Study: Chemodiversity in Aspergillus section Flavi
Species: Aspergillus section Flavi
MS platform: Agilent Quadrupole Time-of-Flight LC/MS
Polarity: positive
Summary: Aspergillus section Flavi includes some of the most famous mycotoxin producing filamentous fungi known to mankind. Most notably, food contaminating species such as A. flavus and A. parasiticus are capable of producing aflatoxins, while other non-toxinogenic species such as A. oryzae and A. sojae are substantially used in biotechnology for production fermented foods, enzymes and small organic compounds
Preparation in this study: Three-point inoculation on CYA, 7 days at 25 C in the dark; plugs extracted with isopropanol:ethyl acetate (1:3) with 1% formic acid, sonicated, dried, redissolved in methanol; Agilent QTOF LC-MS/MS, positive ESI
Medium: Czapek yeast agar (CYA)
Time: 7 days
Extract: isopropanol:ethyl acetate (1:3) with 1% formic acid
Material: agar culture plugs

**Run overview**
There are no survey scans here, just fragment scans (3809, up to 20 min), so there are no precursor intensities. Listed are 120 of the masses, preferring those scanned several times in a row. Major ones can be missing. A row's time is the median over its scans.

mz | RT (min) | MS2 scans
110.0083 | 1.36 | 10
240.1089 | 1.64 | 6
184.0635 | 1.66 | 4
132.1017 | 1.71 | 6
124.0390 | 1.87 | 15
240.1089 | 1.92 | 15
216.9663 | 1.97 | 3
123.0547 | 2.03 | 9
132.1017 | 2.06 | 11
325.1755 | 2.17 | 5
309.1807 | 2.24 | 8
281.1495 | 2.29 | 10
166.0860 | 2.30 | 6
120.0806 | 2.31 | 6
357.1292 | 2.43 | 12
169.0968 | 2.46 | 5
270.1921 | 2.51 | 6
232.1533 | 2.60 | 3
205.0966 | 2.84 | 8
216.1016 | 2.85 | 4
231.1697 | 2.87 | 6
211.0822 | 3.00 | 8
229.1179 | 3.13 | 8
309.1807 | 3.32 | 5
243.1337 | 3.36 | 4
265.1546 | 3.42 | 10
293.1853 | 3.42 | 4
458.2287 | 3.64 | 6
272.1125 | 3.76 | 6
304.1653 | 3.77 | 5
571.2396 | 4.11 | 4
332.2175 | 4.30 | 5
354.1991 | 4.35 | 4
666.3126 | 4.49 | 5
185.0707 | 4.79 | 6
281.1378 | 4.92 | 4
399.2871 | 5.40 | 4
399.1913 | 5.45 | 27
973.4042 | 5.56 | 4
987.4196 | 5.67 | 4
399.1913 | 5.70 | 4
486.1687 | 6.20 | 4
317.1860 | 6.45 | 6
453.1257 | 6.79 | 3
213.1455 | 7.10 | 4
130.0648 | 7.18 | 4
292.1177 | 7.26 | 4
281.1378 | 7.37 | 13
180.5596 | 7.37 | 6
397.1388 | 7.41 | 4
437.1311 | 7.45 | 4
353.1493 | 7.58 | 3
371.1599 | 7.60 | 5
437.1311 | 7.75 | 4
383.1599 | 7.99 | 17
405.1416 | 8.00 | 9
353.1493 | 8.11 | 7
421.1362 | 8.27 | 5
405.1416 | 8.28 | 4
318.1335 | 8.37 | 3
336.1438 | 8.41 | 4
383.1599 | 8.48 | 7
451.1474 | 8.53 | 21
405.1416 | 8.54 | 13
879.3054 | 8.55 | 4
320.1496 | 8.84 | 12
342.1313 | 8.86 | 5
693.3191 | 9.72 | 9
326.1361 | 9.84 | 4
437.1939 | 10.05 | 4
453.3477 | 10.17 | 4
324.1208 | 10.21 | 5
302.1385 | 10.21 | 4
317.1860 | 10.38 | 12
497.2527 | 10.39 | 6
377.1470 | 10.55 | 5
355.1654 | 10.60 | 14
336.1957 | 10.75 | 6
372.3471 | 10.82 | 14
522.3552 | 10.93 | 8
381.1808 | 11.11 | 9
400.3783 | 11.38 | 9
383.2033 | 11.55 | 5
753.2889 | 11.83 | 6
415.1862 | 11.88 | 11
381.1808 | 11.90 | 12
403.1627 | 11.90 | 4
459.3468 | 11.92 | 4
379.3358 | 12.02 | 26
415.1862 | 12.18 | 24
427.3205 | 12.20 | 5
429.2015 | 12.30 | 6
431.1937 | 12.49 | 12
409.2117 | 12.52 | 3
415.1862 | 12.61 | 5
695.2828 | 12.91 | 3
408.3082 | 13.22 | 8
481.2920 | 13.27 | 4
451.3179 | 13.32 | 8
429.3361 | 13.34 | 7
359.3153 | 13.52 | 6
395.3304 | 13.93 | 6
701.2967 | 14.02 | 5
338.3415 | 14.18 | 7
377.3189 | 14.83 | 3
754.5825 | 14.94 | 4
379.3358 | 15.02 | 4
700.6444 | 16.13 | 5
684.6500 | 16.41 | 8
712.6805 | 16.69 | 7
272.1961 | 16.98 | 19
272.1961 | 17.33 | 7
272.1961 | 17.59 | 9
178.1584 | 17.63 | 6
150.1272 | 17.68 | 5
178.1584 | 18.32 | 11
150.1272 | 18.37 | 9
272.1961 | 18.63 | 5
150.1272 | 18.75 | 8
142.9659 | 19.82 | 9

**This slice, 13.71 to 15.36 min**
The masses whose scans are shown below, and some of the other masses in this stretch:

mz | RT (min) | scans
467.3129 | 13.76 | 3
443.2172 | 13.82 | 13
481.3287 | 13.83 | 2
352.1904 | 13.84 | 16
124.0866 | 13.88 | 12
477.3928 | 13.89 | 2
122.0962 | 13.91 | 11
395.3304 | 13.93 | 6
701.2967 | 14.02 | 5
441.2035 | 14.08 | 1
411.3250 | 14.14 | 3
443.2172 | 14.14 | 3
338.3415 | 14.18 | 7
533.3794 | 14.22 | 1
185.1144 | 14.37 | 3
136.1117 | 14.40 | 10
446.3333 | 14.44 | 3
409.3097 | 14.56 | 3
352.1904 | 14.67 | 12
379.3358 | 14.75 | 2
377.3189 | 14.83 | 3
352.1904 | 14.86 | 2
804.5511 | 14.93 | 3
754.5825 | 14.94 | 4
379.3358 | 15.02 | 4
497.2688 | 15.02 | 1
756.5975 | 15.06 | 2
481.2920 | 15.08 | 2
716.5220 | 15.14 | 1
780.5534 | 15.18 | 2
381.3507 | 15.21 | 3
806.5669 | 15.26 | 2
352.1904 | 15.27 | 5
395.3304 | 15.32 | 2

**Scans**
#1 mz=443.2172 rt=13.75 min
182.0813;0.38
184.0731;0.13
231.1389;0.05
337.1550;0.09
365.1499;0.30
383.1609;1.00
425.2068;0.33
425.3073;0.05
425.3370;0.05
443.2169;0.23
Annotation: Ion formula C24H31N2O6+; adduct and structure open.
Peaks: 182.0813: C9H12NO3+; 337.1550: C20H21N2O3+ (C4H10O3 lost); 365.1499: C21H21N2O4+; 383.1609: C21H23N2O5+ (C3H8O lost); 425.2068: C24H29N2O5+ (H2O lost); 443.2169: C24H31N2O6+ precursor

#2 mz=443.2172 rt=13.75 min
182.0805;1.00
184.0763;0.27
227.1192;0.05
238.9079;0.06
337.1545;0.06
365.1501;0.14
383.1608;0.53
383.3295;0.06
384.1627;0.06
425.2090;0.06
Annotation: Ion formula C24H31N2O6+; adduct and structure open.
Peaks: 182.0805: C9H12NO3+; 184.0763: C12H10NO+; 337.1545: C20H21N2O3+ (C4H10O3 lost); 365.1501: C21H21N2O4+; 383.1608: C21H23N2O5+ (C3H8O lost)

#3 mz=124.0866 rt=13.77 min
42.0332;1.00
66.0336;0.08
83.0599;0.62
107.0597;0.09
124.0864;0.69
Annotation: Ion formula C6H10N3+; adduct and structure open.
Peaks: 42.0332: C2H4N+ (C4H6N2 lost); 66.0336: C4H4N+ (C2H6N2 lost); 83.0599: C4H7N2+ (C2H3N lost); 107.0597: C6H7N2+ (NH3 lost); 124.0864: C6H10N3+ precursor

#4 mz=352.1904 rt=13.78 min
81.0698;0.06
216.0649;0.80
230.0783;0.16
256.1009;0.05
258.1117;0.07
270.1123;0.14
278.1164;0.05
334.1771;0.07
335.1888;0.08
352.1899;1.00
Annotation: Ion formula C22H26NO3+; adduct and structure open.
Peaks: 81.0698: C6H9+; 216.0649: C12H10NO3+ (C10H16 lost); 258.1117: C15H16NO3+ (C7H10 lost); 270.1123: C16H16NO3+ (C6H10 lost); 278.1164: C18H16NO2+ (C4H10O lost); 335.1888: C22H25NO2+•; 352.1899: C22H26NO3+ precursor

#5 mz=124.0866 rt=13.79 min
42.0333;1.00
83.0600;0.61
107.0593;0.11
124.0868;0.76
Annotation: Ion formula C6H10N3+; adduct and structure open.
Peaks: 42.0333: C2H4N+ (C4H6N2 lost); 83.0600: C4H7N2+ (C2H3N lost); 107.0593: C6H7N2+ (NH3 lost); 124.0868: C6H10N3+ precursor

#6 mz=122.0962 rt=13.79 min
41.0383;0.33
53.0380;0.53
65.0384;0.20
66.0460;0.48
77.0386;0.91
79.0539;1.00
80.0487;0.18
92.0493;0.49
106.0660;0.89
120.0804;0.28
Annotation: Ion formula C8H12N+; adduct and structure open. Class: Pyridines and derivatives.
Peaks: 41.0383: C3H5+ (C5H7N lost); 53.0380: C4H5+ (C4H7N lost); 65.0384: C5H5+ (C3H7N lost); 77.0386: C6H5+ (C2H7N lost); 79.0539: C6H7+ (C2H5N lost); 80.0487: C5H6N+ (C3H6 lost); 92.0493: C6H6N+ (C2H6 lost)

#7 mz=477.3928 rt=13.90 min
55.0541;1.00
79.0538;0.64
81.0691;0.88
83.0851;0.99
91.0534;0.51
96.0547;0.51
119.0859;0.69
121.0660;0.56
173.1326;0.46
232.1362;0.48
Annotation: Best ion formula, uncertain: C30H53O4+.
Peaks: 55.0541: C4H7+; 79.0538: C6H7+; 81.0691: C6H9+; 83.0851: C6H11+; 91.0534: C7H7+; 119.0859: C9H11+; 173.1326: C13H17+

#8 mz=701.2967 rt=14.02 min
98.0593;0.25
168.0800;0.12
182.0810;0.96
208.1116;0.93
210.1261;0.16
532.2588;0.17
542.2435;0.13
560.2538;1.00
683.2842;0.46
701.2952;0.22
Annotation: Formula C35H42F2N4O9 ([M+H]+), rings plus double bonds: 16. No structure assigned.
Peaks: 98.0593: C5H8NO+; 168.0800: C12H10N+; 210.1261: C15H16N+; 683.2842: C35H41F2N4O8+ (H2O lost); 701.2952: C35H43F2N4O9+ precursor

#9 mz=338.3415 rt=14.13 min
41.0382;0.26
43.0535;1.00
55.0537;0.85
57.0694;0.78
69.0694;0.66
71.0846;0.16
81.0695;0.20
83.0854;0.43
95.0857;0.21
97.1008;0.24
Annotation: Tentative: FA 22:1 amide (C22H43NO, [M+H]+). (fatty acid amide).
Peaks: 41.0382: C3H5+; 43.0535: C3H7+; 55.0537: C4H7+; 57.0694: C4H9+; 69.0694: C5H9+; 71.0846: C5H11+; 81.0695: C6H9+; 83.0854: C6H11+; 95.0857: C7H11+; 97.1008: C7H13+

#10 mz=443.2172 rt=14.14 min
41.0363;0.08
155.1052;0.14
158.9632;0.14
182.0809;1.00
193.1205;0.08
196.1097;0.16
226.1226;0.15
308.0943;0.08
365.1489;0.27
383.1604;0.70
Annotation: Ion formula C24H31N2O6+; adduct and structure open.
Peaks: 155.1052: C9H15O2+; 182.0809: C9H12NO3+; 196.1097: C11H16O3+•; 226.1226: C15H16NO+; 365.1489: C21H21N2O4+; 383.1604: C21H23N2O5+ (C3H8O lost)

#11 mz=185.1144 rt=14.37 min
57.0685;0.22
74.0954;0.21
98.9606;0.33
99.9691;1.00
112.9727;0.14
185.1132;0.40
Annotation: Likely inorganic or metal-containing ion. This scan alone may not settle the call.

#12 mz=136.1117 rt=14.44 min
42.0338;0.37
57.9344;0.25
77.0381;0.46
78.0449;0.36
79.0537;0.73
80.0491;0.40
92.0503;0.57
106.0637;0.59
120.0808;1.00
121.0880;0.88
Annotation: Ion formula C9H14N+; adduct and structure open.
Peaks: 42.0338: C2H4N+ (C7H10 lost); 77.0381: C6H5+ (C3H9N lost); 79.0537: C6H7+ (C3H7N lost); 80.0491: C5H6N+ (C4H8 lost); 120.0808: C8H10N+ (CH4 lost); 121.0880: C8H11N+•

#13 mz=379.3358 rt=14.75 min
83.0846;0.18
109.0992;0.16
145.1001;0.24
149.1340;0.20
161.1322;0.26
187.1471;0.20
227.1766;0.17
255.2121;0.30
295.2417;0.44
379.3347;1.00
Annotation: Best ion formula, uncertain: C28H43+. This scan alone may not settle the call.

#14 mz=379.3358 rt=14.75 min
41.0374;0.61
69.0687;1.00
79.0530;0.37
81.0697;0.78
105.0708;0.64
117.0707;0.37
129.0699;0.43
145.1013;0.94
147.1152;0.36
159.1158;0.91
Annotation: Best ion formula, uncertain: C28H43+. This scan alone may not settle the call.
Peaks: 69.0687: C5H9+; 79.0530: C6H7+; 81.0697: C6H9+; 129.0699: C10H9+; 145.1013: C11H13+; 159.1158: C12H15+

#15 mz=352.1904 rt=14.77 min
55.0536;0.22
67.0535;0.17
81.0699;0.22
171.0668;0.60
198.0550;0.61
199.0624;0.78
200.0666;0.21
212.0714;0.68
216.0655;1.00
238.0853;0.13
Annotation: Best ion formula, uncertain: C22H26NO3+.
Peaks: 55.0536: C4H7+; 67.0535: C5H7+; 81.0699: C6H9+; 171.0668: C11H9NO+•; 198.0550: C12H8NO2+ (C10H18O lost); 199.0624: C12H9NO2+•; 212.0714: C13H10NO2+ (C9H16O lost); 216.0655: C12H10NO3+ (C10H16 lost); 238.0853: C15H12NO2+ (C7H14O lost)

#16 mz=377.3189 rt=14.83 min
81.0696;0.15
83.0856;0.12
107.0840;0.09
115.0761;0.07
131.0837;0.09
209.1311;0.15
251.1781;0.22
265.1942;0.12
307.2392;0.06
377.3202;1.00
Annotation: Best ion formula, uncertain: C28H41+.
Peaks: 81.0696: C6H9+; 83.0856: C6H11+; 209.1311: C16H17+ (C12H24 lost); 251.1781: C19H23+ (C9H18 lost); 265.1942: C20H25+ (C8H16 lost); 377.3202: C28H41+ precursor

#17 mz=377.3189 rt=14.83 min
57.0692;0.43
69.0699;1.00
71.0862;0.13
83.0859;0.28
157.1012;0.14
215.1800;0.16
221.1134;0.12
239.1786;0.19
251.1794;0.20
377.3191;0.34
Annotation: Ion C28H41+, likely [M+H-2H2O]+ of C28H44O2; structure open. Class: Steroids and steroid derivatives.
Peaks: 57.0692: C4H9+; 69.0699: C5H9+; 71.0862: C5H11+; 83.0859: C6H11+; 157.1012: C12H13+; 215.1800: C16H23+ (C12H18 lost); 239.1786: C18H23+ (C10H18 lost); 251.1794: C19H23+ (C9H18 lost); 377.3191: C28H41+ precursor
Possible structures for C28H44O2 [M+H-2H2O]+ (probability): 0.09 5,6-Epoxyergosterol, CC(C)C(C)C=CC(C)C1CCC2C3=CC4OC45CC(O)CCC5(C)C3CCC21C; 0.04 CC(C)C(C)C=CC(C)C1CCC2C3=CCC4(O)CC(O)CCC4(C)C3=CCC21C (in silico); 0.04 CC(C)C(C)C=CC(C)C1CCC2C3=CC(O)C4=CC(O)CCC4(C)C3CCC21C (in silico); 0.83 something else

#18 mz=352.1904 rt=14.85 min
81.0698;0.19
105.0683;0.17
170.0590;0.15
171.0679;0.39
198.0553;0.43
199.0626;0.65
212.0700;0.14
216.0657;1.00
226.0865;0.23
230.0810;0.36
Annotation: Best ion formula, uncertain: C22H26NO3+.
Peaks: 81.0698: C6H9+; 170.0590: C11H8NO+ (C11H18O2 lost); 171.0679: C11H9NO+•; 198.0553: C12H8NO2+ (C10H18O lost); 199.0626: C12H9NO2+•; 212.0700: C13H10NO2+ (C9H16O lost); 216.0657: C12H10NO3+ (C10H16 lost); 226.0865: C14H12NO2+ (C8H14O lost); 230.0810: C13H12NO3+ (C9H14 lost)

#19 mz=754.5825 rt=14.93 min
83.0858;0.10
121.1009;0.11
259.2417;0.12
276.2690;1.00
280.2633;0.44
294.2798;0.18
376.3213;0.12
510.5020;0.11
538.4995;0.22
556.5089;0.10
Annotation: Ion C43H80NO9+, likely [M+H]+ of C43H79NO9; structure open.
Peaks: 83.0858: C6H11+; 121.1009: C9H13+; 259.2417: C19H31+; 276.2690: C19H34N+; 280.2633: C18H34NO+; 294.2798: C19H36NO+; 376.3213: C24H42NO2+; 510.5020: C36H64N+; 556.5089: C37H66NO2+ (C6H14O7 lost)

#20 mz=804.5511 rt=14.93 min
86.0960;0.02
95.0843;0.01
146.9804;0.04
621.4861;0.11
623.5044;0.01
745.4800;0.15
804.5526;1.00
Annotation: Ion C44H80NNaO8P+, likely [M+Na]+ of C44H80NO8P; structure open. Class: Glycerophospholipids.
Peaks: 86.0960: C5H12N+; 95.0843: C7H11+; 146.9804: C2H5NaO4P+; 623.5044: C41H67O4+; 745.4800: C41H71NaO8P+ (C3H9N lost); 804.5526: C44H80NNaO8P+ precursor

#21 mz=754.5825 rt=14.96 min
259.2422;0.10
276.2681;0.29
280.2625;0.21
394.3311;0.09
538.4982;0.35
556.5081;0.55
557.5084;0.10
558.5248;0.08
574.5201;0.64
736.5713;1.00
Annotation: Lipid HexCer 37:3;O3 (C43H79NO9, [M+H]+); chains and positions are not fixed.
Peaks: 259.2422: C19H31+; 276.2681: C19H34N+; 280.2625: C18H34NO+; 394.3311: C24H44NO3+; 556.5081: C37H66NO2+ (C6H14O7 lost); 557.5084: C41H65+; 558.5248: C37H68NO2+ (C6H12O7 lost); 574.5201: C37H68NO3+ (C6H12O6 lost); 736.5713: C43H78NO8+ (H2O lost)

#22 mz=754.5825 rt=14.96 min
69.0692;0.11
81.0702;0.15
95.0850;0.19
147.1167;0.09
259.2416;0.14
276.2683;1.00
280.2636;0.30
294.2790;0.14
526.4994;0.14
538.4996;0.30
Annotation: Ion C43H80NO9+, likely [M+H]+ of C43H79NO9; structure open.
Peaks: 69.0692: C5H9+; 81.0702: C6H9+; 95.0850: C7H11+; 147.1167: C11H15+; 259.2416: C19H31+; 276.2683: C19H34N+; 280.2636: C18H34NO+; 294.2790: C19H36NO+; 526.4994: C36H64NO+

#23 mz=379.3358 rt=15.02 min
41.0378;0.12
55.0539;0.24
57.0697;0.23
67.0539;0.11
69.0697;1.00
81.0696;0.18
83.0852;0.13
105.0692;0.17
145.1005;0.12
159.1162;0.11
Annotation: Ion formula C28H43+; adduct and structure open. Class: Steroids and steroid derivatives. This scan alone may not settle the call.
Peaks: 41.0378: C3H5+; 55.0539: C4H7+; 57.0697: C4H9+; 67.0539: C5H7+; 69.0697: C5H9+; 81.0696: C6H9+; 83.0852: C6H11+; 105.0692: C8H9+; 145.1005: C11H13+; 159.1162: C12H15+
Possible structures (probability): 0.23 Ergosterol, CC(C)C(C)C=CC(C)C1CCC2C3=CC=C4CC(O)CCC4(C)C3CCC21C as [M+H-H2O]+; 0.07 CC(C)C(C)C=CC(C)C1CCC2C3C(O)C=C4CC(O)CCC4(C)C3CCC12C as [M+H-2H2O]+; 0.04 CC1=C(C=CC2=CCCC3(C)C2CCC3C(C)C=CC(C)C(C)C)CC(O)CC1 as [M+H-H2O]+; 0.03 ergosta-7,22-diene-3beta,6beta-diol, CC(C)C(C)C=CC(C)C1CCC2C3=CC(O)C4CC(O)CCC4(C)C3CCC21C as [M+H-2H2O]+; 0.63 something else

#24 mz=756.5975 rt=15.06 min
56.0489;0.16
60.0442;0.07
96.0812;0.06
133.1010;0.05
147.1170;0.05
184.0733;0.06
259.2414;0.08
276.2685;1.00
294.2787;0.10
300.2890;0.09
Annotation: Ion C43H82NO9+, likely [M+H]+ of C43H81NO9; structure open. Class: Sphingolipids.
Peaks: 56.0489: C3H6N+; 60.0442: C2H6NO+; 96.0812: C6H10N+; 133.1010: C10H13+; 147.1170: C11H15+; 259.2414: C19H31+; 276.2685: C19H34N+; 294.2787: C19H36NO+; 300.2890: C18H38NO2+

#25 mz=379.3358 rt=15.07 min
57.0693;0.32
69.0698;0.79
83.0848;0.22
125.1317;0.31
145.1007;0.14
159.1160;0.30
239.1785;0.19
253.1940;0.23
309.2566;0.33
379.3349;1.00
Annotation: [M+H-H2O]+ of C28H44O; probably Ergosterol, CC(C)C(C)C=CC(C)C1CCC2C3=CC=C4CC(O)CCC4(C)C3CCC21C or a near isomer. Class: Steroids and steroid derivatives.
Peaks: 57.0693: C4H9+; 69.0698: C5H9+; 83.0848: C6H11+; 125.1317: C9H17+; 145.1007: C11H13+; 159.1160: C12H15+; 239.1785: C18H23+ (C10H20 lost); 253.1940: C19H25+ (C9H18 lost); 309.2566: C23H33+ (C5H10 lost); 379.3349: C28H43+ precursor
Possible structures for C28H44O [M+H-H2O]+ (probability): 0.34 Ergosterol, CC(C)C(C)C=CC(C)C1CCC2C3=CC=C4CC(O)CCC4(C)C3CCC21C; 0.66 something else

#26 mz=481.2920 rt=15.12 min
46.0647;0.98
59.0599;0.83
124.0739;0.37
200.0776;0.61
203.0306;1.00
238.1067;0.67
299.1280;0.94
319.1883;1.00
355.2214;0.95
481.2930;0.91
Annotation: Best ion formula, uncertain: C28H42NaO5+. This scan alone may not settle the call.
Peaks: 203.0306: C9H8NaO4+; 299.1280: C18H19O4+; 355.2214: C21H32NaO3+ (C7H10O2 lost); 481.2930: C28H42NaO5+ precursor
Possible structures for C28H42O5 [M+Na]+ (probability): 0.26 Chaxine B, CC(C)C(C)C=CC(C)C1CCC2C(=CC(=O)OC3(C)CCC(O)CC3=O)C(=O)CCC21C; 0.74 something else

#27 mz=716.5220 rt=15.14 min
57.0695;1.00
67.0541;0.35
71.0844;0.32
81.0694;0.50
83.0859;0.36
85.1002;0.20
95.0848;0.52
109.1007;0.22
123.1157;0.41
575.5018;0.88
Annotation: Lipid: PE 34:2 (C39H74NO8P, [M+H]+).
Peaks: 57.0695: C4H9+; 67.0541: C5H7+; 71.0844: C5H11+; 81.0694: C6H9+; 83.0859: C6H11+; 85.1002: C6H13+; 95.0848: C7H11+; 109.1007: C8H13+; 123.1157: C9H15+; 575.5018: C37H67O4+ (C2H8NO4P lost)

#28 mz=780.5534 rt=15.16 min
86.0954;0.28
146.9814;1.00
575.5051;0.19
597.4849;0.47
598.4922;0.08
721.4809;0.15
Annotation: Ion C42H80NNaO8P+, likely [M+Na]+ of C42H80NO8P; structure open. Class: Glycerophospholipids.
Peaks: 86.0954: C5H12N+; 146.9814: C2H5NaO4P+

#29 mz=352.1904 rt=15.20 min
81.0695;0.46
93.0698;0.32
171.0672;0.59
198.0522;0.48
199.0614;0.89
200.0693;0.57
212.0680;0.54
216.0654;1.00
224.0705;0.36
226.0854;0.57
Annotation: Best ion formula, uncertain: C22H26NO3+.
Peaks: 81.0695: C6H9+; 93.0698: C7H9+; 171.0672: C11H9NO+•; 199.0614: C12H9NO2+•; 200.0693: C12H10NO2+ (C10H16O lost); 216.0654: C12H10NO3+ (C10H16 lost); 224.0705: C14H10NO2+ (C8H16O lost); 226.0854: C14H12NO2+ (C8H14O lost)

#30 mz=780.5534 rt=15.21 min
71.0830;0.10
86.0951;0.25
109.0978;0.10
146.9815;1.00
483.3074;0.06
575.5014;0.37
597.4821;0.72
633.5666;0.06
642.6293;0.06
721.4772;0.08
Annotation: Ion C42H80NNaO8P+, likely [M+Na]+ of C42H80NO8P; structure open. Class: Glycerophospholipids.
Peaks: 146.9815: C2H5NaO4P+; 483.3074: C23H48O8P+; 721.4772: C39H71NaO8P+ (C3H9N lost)

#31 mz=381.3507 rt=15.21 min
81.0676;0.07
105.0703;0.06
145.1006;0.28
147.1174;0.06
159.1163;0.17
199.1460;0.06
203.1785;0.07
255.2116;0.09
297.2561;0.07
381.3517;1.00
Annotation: Best ion formula, uncertain: C28H45+.
Peaks: 105.0703: C8H9+; 145.1006: C11H13+; 147.1174: C11H15+; 159.1163: C12H15+; 203.1785: C15H23+ (C13H22 lost); 255.2116: C19H27+ (C9H18 lost); 297.2561: C22H33+ (C6H12 lost); 381.3517: C28H45+ precursor

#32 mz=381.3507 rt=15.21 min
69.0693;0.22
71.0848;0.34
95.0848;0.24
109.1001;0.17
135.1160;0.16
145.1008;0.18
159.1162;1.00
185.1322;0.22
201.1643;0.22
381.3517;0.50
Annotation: Best ion formula, uncertain: C28H45+. Class: Steroids and steroid derivatives.
Peaks: 69.0693: C5H9+; 71.0848: C5H11+; 95.0848: C7H11+; 109.1001: C8H13+; 135.1160: C10H15+; 145.1008: C11H13+; 159.1162: C12H15+; 185.1322: C14H17+ (C14H28 lost); 201.1643: C15H21+ (C13H24 lost); 381.3517: C28H45+ precursor

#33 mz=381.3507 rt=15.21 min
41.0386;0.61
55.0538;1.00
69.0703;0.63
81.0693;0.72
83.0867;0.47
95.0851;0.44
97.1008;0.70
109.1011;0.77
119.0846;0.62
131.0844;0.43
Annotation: Best ion formula, uncertain: C28H45+. This scan alone may not settle the call.
Peaks: 41.0386: C3H5+; 55.0538: C4H7+; 69.0703: C5H9+; 81.0693: C6H9+; 95.0851: C7H11+; 97.1008: C7H13+; 109.1011: C8H13+; 119.0846: C9H11+; 131.0844: C10H11+

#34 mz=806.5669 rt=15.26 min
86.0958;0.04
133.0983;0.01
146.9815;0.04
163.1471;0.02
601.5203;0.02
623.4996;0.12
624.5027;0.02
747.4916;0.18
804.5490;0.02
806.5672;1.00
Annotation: Probably PC 36:3, C44H82NO8P, as [M+Na]+.
Peaks: 86.0958: C5H12N+; 146.9815: C2H5NaO4P+; 163.1471: C12H19+; 747.4916: C41H73NaO8P+ (C3H9N lost); 806.5672: C44H82NNaO8P+ precursor

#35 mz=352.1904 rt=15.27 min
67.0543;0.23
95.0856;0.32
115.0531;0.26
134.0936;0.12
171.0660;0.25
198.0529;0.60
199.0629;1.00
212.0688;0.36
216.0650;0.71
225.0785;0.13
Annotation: Best ion formula, uncertain: C22H26NO3+.
Peaks: 67.0543: C5H7+; 95.0856: C7H11+; 115.0531: C9H7+; 199.0629: C12H9NO2+•; 212.0688: C13H10NO2+ (C9H16O lost); 216.0650: C12H10NO3+ (C10H16 lost); 225.0785: C14H11NO2+•

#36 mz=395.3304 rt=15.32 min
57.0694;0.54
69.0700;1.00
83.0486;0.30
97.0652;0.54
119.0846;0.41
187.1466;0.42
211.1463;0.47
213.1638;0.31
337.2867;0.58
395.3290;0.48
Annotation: Ion C28H43O+, likely [M+H]+ of C28H42O; structure open. Class: Steroids and steroid derivatives.
Peaks: 57.0694: C4H9+; 69.0700: C5H9+; 83.0486: C5H7O+; 97.0652: C6H9O+; 119.0846: C9H11+; 187.1466: C14H19+; 211.1463: C16H19+ (C12H24O lost); 213.1638: C16H21+ (C12H22O lost); 337.2867: C25H37+ (C3H6O lost); 395.3290: C28H43O+ precursor
Possible structures for C28H42O [M+H]+ (probability): 0.32 CC(C)C(C)C=CC(C)C1CCC2C3C=CC4=CC(=O)CCC4(C)C3CCC12C; 0.10 CC(C)C(C)C=CC(C)C1CCC2C1CCC1C3(C)CCC(=O)C=C3C=CC21C; 0.58 something else

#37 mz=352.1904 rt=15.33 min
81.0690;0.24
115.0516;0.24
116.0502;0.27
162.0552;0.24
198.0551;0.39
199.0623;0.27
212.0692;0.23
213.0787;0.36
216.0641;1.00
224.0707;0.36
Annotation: Best ion formula, uncertain: C22H26NO3+.
Peaks: 81.0690: C6H9+; 116.0502: C8H6N+; 162.0552: C9H8NO2+ (C13H18O lost); 198.0551: C12H8NO2+ (C10H18O lost); 199.0623: C12H9NO2+•; 212.0692: C13H10NO2+ (C9H16O lost); 213.0787: C13H11NO2+•; 216.0641: C12H10NO3+ (C10H16 lost); 224.0707: C14H10NO2+ (C8H16O lost)

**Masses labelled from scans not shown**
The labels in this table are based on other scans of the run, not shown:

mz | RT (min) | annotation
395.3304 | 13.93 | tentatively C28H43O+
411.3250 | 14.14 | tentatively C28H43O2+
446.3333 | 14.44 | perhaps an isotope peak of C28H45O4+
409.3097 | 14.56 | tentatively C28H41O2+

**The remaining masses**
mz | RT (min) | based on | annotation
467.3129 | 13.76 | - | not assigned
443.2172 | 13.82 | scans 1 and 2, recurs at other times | C24H31N2O6+ (perhaps background, or a peak's tail)
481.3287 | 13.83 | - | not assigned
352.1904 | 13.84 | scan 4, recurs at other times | C22H26NO3+ (perhaps background, or a peak's tail)
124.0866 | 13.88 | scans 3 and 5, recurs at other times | C6H10N3+ (perhaps background, or a peak's tail)
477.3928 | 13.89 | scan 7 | tentatively C30H53O4+
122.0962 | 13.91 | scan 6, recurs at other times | C8H12N+ (perhaps background, or a peak's tail)
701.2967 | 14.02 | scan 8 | probably C35H42F2N4O9 [M+H]+
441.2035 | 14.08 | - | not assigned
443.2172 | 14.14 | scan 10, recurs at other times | C24H31N2O6+ (perhaps background, or a peak's tail)
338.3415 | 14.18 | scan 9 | tentatively FA 22:1 amide or an isomer, C22H43NO [M+H]+, usually a lab contaminant
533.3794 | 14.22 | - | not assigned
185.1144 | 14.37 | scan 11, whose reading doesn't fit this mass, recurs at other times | not assigned (perhaps background, or a peak's tail)
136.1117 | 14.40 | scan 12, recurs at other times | C9H14N+ (perhaps background, or a peak's tail)
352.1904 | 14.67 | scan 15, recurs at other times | tentatively C22H26NO3+ (perhaps background, or a peak's tail)
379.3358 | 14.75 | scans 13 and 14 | tentatively C28H43+
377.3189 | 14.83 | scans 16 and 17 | probably C28H44O2 [M+H-2H2O]+
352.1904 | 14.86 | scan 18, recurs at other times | tentatively C22H26NO3+ (perhaps background, or a peak's tail)
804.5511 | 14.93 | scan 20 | probably C44H80NO8P [M+Na]+
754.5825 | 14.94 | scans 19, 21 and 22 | HexCer 37:3;O3, C43H79NO9 [M+H]+
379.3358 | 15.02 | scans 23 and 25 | likely Ergosterol or an isomer, C28H44O [M+H-H2O]+
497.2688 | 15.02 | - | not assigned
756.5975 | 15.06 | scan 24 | probably C43H81NO9 [M+H]+
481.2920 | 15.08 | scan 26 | tentatively C28H42NaO5+
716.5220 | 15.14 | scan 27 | PE 34:2, C39H74NO8P [M+H]+
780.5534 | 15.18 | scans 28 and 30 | probably C42H80NO8P [M+Na]+
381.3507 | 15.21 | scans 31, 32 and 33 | tentatively C28H45+
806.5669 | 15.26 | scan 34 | likely PC 36:3, C44H82NO8P [M+Na]+
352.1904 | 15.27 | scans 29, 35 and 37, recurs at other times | tentatively C22H26NO3+ (perhaps background, or a peak's tail)
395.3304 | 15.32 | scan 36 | probably C28H42O [M+H]+